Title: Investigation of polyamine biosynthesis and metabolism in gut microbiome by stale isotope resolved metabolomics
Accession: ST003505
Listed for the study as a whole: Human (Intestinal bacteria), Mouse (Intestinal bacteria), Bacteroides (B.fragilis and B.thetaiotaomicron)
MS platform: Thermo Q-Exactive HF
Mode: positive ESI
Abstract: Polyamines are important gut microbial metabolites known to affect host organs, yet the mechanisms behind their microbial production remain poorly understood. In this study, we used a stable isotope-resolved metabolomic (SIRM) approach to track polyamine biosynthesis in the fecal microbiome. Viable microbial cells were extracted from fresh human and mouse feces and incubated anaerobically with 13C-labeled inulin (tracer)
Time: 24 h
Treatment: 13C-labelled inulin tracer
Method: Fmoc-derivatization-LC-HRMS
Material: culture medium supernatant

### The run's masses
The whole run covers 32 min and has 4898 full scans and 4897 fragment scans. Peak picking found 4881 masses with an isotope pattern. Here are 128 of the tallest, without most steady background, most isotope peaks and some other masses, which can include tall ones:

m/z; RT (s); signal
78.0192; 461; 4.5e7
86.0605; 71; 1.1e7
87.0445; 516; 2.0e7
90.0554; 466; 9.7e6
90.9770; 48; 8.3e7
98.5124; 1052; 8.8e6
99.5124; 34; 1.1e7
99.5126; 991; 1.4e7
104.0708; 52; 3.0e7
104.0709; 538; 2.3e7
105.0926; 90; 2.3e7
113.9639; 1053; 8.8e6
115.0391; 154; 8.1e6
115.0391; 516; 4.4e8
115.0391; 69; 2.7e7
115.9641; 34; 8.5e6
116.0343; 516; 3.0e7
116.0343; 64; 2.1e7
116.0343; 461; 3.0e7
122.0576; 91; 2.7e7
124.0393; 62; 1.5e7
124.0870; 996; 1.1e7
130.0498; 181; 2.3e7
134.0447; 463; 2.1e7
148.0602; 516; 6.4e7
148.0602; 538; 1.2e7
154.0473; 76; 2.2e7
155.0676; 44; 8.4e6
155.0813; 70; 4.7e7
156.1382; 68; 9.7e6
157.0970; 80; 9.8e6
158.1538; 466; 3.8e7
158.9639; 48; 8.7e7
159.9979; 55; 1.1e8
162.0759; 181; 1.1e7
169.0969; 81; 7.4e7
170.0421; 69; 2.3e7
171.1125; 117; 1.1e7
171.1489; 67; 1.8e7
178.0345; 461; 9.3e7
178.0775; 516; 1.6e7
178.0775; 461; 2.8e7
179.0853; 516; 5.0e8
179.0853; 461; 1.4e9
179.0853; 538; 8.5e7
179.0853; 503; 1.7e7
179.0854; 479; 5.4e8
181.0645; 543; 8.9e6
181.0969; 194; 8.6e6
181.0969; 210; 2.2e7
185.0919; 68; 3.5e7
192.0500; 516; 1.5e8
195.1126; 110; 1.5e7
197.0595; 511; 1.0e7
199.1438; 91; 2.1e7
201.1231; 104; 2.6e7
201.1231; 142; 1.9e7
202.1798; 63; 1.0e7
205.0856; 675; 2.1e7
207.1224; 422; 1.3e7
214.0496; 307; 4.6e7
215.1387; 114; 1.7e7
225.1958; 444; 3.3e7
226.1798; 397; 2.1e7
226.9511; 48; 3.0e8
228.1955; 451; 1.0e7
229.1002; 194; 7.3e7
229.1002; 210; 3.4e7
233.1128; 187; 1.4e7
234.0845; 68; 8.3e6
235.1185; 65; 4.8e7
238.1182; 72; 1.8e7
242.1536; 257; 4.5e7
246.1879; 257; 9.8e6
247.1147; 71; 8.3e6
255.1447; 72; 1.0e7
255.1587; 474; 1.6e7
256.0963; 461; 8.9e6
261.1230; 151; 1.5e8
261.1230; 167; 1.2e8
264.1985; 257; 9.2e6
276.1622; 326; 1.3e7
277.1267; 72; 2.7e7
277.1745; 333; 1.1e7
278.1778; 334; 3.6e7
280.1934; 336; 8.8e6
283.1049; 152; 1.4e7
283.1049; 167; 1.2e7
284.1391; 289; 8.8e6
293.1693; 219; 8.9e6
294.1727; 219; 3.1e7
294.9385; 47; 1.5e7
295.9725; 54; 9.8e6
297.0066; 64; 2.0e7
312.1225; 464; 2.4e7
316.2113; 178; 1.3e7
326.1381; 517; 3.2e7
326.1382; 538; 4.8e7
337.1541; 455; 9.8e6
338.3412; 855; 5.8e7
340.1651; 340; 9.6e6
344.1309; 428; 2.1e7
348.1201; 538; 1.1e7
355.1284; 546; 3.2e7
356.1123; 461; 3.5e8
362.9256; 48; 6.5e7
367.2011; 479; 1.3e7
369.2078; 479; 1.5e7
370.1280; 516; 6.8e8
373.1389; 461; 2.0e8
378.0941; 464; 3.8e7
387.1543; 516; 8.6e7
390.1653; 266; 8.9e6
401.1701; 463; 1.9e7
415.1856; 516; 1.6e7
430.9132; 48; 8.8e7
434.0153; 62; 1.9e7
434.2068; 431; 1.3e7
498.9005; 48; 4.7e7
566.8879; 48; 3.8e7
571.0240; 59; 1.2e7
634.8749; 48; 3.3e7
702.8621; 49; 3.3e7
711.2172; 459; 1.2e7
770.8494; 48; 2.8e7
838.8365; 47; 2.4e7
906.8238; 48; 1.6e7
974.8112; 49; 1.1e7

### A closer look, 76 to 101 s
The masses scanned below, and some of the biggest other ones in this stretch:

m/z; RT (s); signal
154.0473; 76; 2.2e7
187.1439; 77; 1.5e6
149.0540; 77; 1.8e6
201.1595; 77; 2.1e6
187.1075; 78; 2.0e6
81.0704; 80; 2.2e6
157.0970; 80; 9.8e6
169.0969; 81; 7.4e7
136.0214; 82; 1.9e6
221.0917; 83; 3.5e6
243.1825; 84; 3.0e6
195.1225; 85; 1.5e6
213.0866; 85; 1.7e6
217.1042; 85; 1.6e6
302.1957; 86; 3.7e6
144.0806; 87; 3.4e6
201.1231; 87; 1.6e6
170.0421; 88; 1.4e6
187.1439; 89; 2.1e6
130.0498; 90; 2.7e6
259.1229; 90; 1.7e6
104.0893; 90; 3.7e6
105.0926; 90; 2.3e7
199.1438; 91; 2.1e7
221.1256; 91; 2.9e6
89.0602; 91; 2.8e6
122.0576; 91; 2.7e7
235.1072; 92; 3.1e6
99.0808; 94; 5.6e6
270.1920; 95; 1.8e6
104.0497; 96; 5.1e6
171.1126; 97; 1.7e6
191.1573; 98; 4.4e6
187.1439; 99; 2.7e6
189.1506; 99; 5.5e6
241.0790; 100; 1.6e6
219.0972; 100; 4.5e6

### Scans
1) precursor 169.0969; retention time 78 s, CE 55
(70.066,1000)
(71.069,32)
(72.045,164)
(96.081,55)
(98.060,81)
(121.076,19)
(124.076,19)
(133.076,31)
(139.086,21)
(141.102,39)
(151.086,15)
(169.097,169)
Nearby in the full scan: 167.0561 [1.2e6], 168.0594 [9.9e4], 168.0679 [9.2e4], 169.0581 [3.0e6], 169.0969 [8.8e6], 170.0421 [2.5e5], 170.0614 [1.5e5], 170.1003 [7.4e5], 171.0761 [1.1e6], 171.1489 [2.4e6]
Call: [M+H]+ of C8H12N2O2, probably Cyclo(-Ala-Pro), CC1N=C(O)C2CCCN2C1=O. Class: Carboxylic acids and derivatives.
Possible structures for C8H12N2O2 [M+H]+ (probability):
  Cyclo(-Ala-Pro), CC1N=C(O)C2CCCN2C1=O, p=70%
  something else, p=30%
Peak formulas, by exact mass:
  70.066 = C4H8N+ pyrrolinium (proline/pyrrolidine immonium)
  72.045 = C3H6NO+ (loss of C5H7NO)
  96.081 = C6H10N+ (loss of C2H3NO2)
  98.060 = C5H8NO+ (loss of C3H5NO)
  169.097 = C8H13N2O2+ (precursor)

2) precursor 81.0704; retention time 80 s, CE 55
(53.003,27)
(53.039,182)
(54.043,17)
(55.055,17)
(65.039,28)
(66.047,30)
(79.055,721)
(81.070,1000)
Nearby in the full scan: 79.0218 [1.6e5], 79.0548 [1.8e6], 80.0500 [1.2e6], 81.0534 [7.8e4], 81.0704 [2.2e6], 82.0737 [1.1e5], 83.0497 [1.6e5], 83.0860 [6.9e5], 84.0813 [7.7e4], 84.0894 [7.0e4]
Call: Neutral losses: C2H4 to 53.039. Small ions: 79.055 C6H7+. No confident formula. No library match.

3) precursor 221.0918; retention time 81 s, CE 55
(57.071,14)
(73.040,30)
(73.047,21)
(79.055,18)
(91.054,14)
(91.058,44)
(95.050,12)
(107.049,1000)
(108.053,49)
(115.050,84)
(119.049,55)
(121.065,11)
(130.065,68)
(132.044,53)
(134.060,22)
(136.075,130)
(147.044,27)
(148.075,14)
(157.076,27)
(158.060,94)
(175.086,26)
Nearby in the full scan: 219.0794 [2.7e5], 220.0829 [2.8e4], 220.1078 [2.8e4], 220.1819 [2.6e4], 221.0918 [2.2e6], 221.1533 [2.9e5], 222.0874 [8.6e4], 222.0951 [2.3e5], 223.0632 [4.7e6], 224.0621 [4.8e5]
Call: Tentatively O=C1CNC(=O)C(Cc2ccc(O)cc2)N1 or a related isomer (C11H12N2O3, [M+H]+). Class: Carboxylic acids and derivatives.
Peak formulas, by exact mass:
  107.049 = C7H7O+
  115.050 = C4H7N2O2+
  119.049 = C8H7O+
  130.065 = C9H8N+ (loss of C2H5NO3)
  132.044 = C8H6NO+ (loss of C3H7NO2)
  136.075 = C8H10NO+ (loss of C3H3NO2)
  158.060 = C10H8NO+ (loss of CH5NO2)

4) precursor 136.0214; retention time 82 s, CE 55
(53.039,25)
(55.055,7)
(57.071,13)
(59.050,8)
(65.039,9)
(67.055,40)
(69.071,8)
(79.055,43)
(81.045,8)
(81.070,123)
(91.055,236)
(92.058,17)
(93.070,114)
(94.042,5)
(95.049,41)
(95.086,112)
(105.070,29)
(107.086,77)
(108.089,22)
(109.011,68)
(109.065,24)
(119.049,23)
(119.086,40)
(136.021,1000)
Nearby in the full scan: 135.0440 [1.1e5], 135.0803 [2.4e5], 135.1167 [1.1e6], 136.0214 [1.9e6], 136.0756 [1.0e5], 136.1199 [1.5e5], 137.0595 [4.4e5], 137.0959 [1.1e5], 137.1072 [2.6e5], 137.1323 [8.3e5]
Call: Tentative composition C7H6NS+.

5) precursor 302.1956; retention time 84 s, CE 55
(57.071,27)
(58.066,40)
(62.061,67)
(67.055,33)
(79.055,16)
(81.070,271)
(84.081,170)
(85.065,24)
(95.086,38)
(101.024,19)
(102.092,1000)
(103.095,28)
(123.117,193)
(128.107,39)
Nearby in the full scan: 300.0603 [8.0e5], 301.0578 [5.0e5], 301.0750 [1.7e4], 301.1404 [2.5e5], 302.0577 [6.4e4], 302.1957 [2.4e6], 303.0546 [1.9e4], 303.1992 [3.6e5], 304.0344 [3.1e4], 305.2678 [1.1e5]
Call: [M+H]+ of C15H27NO5; best candidate, uncertain: CC1(C)CC(OC(=O)CCC(=O)O)CC(C)(C)N1CCO.
Possible structures for C15H27NO5 [M+H]+ (probability):
  CC1(C)CC(OC(=O)CCC(=O)O)CC(C)(C)N1CCO, p=64%
  CC1(C)CC(O)CC(C)(C)N1CCOC(=O)CCC(=O)O, p=5%
  CCON1C(C)(C)CC(OC(=O)CCC(=O)O)CC1(C)C, p=4%
  CC(O)N1C(C)(C)CC(OC(=O)CCC(=O)O)CC1(C)C, p=3%
  something else, p=24%
Peak formulas, by exact mass:
  62.061 = C2H8NO+
  81.070 = C6H9+
  84.081 = C5H10N+
  102.092 = C5H12NO+
  123.117 = C9H15+

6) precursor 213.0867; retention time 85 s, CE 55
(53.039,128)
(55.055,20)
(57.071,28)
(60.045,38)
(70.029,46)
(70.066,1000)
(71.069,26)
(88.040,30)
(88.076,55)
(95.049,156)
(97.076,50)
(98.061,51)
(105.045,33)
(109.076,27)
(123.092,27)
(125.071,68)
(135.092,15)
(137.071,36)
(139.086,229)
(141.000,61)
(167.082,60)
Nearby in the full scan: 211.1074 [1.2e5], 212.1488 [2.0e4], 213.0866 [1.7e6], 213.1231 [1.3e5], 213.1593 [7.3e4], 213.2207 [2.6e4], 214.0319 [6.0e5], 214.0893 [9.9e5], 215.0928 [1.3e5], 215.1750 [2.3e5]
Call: Neutral losses: C2H2O3 to 139.086. Small ions: 167.082 C8H11N2O2+, 139.086 C7H11N2O+, 125.071 C6H9N2O+, 98.061 C5H8NO+, 95.049 C6H7O+, 88.076 C4H10NO+. No confident formula. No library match.

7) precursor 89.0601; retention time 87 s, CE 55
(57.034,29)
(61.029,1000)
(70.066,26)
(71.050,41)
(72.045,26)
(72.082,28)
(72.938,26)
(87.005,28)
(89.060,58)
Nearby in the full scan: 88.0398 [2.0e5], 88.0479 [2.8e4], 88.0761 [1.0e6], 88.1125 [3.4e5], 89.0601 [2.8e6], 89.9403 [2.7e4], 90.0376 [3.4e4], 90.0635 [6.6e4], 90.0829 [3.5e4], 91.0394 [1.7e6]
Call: Likely formula C4H8O2 ([M+H]+, ion C4H9O2+).
Possible structures for C4H8O2 [M+H]+ (probability):
  Ethyl acetate, CCOC(C)=O, p=41%
  2-methoxy-3-methyloxirane, COC1OC1C, p=5%
  2-methyloxetan-2-ol, CC1(O)CCO1, p=4%
  something else, p=50%
Peak formulas, by exact mass:
  61.029 = C2H5O2+ (loss of C2H4)
  71.050 = C4H7O+ (loss of H2O)
  89.060 = C4H9O2+ (precursor)

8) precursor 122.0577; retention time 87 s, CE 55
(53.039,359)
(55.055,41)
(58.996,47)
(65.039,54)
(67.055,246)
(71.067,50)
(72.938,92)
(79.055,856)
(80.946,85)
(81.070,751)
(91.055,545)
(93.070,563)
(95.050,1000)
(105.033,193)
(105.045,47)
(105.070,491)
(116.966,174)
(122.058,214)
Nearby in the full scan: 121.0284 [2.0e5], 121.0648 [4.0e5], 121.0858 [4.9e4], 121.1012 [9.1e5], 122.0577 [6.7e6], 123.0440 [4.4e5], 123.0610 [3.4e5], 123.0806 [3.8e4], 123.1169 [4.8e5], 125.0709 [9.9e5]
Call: Tentative composition C5H9NNaO+. This ion alone may not settle the call. Some main peaks are unassigned, so the spectrum may be mixed.

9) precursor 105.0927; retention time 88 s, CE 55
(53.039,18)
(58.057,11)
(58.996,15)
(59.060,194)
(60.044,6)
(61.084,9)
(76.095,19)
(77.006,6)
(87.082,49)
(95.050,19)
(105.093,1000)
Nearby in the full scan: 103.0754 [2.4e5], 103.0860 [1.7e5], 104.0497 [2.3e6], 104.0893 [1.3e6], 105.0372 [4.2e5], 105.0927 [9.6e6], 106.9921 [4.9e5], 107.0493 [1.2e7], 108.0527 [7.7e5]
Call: Neutral losses: H2O to 87.082. No confident formula. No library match.

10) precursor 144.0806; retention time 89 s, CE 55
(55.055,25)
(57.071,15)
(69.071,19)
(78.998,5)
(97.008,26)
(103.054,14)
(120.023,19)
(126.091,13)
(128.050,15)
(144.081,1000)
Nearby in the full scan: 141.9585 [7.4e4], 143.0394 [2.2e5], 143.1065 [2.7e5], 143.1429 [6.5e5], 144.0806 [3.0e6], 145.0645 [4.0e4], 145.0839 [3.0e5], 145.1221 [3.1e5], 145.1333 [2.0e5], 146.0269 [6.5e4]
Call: Composition C10H10N+; not identified further.

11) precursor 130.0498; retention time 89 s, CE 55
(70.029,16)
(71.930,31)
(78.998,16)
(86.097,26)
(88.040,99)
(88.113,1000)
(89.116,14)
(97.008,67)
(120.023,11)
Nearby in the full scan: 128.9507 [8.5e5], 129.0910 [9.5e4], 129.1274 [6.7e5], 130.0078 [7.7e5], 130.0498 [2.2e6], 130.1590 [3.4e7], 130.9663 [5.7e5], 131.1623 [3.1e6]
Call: Small ions: 88.040 C3H6NO2+. No confident formula. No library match. The spectrum may be mixed.

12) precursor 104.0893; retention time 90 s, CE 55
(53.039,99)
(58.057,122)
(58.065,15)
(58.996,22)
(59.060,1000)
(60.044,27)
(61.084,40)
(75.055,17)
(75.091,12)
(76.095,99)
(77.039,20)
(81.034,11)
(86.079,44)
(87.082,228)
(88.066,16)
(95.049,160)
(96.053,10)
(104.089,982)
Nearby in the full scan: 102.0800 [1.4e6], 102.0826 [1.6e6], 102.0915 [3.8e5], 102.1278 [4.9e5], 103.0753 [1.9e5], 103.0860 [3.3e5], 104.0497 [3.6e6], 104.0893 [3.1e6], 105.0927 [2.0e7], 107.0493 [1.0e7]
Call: No confident formula. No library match. The spectrum may be mixed.

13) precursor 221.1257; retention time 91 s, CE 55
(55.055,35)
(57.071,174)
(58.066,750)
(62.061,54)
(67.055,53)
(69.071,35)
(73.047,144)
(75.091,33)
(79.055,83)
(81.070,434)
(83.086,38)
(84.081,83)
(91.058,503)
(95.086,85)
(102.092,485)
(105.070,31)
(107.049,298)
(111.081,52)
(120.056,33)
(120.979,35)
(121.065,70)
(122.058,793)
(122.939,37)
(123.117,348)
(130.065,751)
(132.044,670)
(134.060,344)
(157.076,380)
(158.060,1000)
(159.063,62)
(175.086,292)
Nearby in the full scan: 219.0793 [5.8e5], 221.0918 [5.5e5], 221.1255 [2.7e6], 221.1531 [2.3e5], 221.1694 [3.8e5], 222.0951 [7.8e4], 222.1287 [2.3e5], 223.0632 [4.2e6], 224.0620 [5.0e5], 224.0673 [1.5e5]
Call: Elutes with scan 8, and together they fit one molecule, C5H9NO, as [M+Na]+ there and [2M+Na]+ here. So this ion is probably C10H18N2NaO2+.
Peak formulas, by exact mass:
  57.071 = C4H9+
  58.066 = C3H8N+
  62.061 = C2H8NO+
  67.055 = C5H7+
  79.055 = C6H7+
  81.070 = C6H9+
  84.081 = C5H10N+
  95.086 = C7H11+
  102.092 = C5H12NO+
  107.049 = C7H7O+
  111.081 = C7H11O+
  121.065 = C8H9O+
  122.058 = C5H9NNaO+ (loss of C5H9NO)
  123.117 = C9H15+ (loss of CH3N2NaO2)
  130.065 = C9H8N+
  134.060 = C8H8NO+

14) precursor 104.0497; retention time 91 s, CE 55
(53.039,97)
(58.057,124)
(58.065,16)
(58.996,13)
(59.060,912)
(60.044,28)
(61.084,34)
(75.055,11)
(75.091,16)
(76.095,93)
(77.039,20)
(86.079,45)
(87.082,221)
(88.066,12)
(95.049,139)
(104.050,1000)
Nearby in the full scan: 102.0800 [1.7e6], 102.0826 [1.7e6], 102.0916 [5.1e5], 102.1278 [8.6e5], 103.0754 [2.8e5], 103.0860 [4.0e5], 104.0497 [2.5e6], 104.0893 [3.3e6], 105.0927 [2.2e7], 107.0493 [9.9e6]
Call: Composition C7H6N+; not identified further. This scan alone may not settle the call. The spectrum may be mixed.

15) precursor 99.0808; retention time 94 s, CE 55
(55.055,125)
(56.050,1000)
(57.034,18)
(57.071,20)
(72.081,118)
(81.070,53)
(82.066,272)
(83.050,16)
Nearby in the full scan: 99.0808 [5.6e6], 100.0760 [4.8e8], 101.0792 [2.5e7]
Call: Small ions: 81.070 C6H9+. No confident formula. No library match.

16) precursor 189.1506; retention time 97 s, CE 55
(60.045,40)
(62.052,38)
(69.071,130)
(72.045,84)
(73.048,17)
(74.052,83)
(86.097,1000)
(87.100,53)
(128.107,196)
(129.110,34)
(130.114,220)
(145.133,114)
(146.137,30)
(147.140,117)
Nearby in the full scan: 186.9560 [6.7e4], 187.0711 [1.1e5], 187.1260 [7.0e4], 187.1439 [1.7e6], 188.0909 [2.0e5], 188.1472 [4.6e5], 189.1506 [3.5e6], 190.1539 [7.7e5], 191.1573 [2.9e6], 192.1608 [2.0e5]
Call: N-(5-acetamidopentyl)acetamide, CC(=O)NCCCCCNC(C)=O; C9H18N2O2, [M+H]+. No standard was run. Class: Carboxylic acids and derivatives. What was isolated is the M+2 isotope of that ion.

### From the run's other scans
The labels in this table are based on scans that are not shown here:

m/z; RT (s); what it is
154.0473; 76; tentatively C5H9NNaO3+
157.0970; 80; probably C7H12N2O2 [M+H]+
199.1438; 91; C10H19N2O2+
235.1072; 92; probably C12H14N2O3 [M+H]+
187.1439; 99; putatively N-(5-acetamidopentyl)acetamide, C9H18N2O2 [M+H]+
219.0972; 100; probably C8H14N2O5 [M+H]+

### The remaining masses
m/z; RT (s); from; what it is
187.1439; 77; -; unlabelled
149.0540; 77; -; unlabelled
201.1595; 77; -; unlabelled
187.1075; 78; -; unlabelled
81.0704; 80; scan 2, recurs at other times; unlabelled (perhaps background, or a peak's tail)
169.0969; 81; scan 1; likely Cyclo(-Ala-Pro), C8H12N2O2 [M+H]+
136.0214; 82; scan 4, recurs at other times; tentatively C7H6NS+ (perhaps background, or a peak's tail)
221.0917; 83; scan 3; tentatively O=C1CNC(=O)C(Cc2ccc(O)cc2)N1 or an isomer, C11H12N2O3 [M+H]+
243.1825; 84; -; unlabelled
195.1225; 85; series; likely a PEG-type polymer or detergent, in a series with steps of C2H4O
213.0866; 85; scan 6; unlabelled
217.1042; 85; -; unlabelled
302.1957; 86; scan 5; tentatively CC1(C)CC(OC(=O)CCC(=O)O)CC(C)(C)N1CCO, C15H27NO5 [M+H]+, usually a lab contaminant
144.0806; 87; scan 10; probably C10H10N+
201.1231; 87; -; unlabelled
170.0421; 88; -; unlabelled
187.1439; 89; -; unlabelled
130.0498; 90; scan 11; unlabelled
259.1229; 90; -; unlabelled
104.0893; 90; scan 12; unlabelled
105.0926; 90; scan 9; unlabelled
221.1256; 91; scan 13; probably C10H18N2NaO2+
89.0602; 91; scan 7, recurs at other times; probably C4H8O2 [M+H]+ (perhaps background, or a peak's tail)
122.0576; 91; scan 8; tentatively C5H9NNaO+ (the spectrum may be mixed)
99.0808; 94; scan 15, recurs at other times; unlabelled (perhaps background, or a peak's tail)
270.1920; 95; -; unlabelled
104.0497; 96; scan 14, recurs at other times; probably C7H6N+ (the spectrum may be mixed) (perhaps background, or a peak's tail)
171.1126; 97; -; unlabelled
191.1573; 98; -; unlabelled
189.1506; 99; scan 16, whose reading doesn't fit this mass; unlabelled
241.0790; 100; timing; probably [M+Na]+ of the molecule that gives 219.0972 (C8H14N2O5)

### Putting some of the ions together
- At 100 s, 2 masses probably come from one molecule, C8H14N2O5: 219.0972 [M+H]+ and 241.0790 [M+Na]+.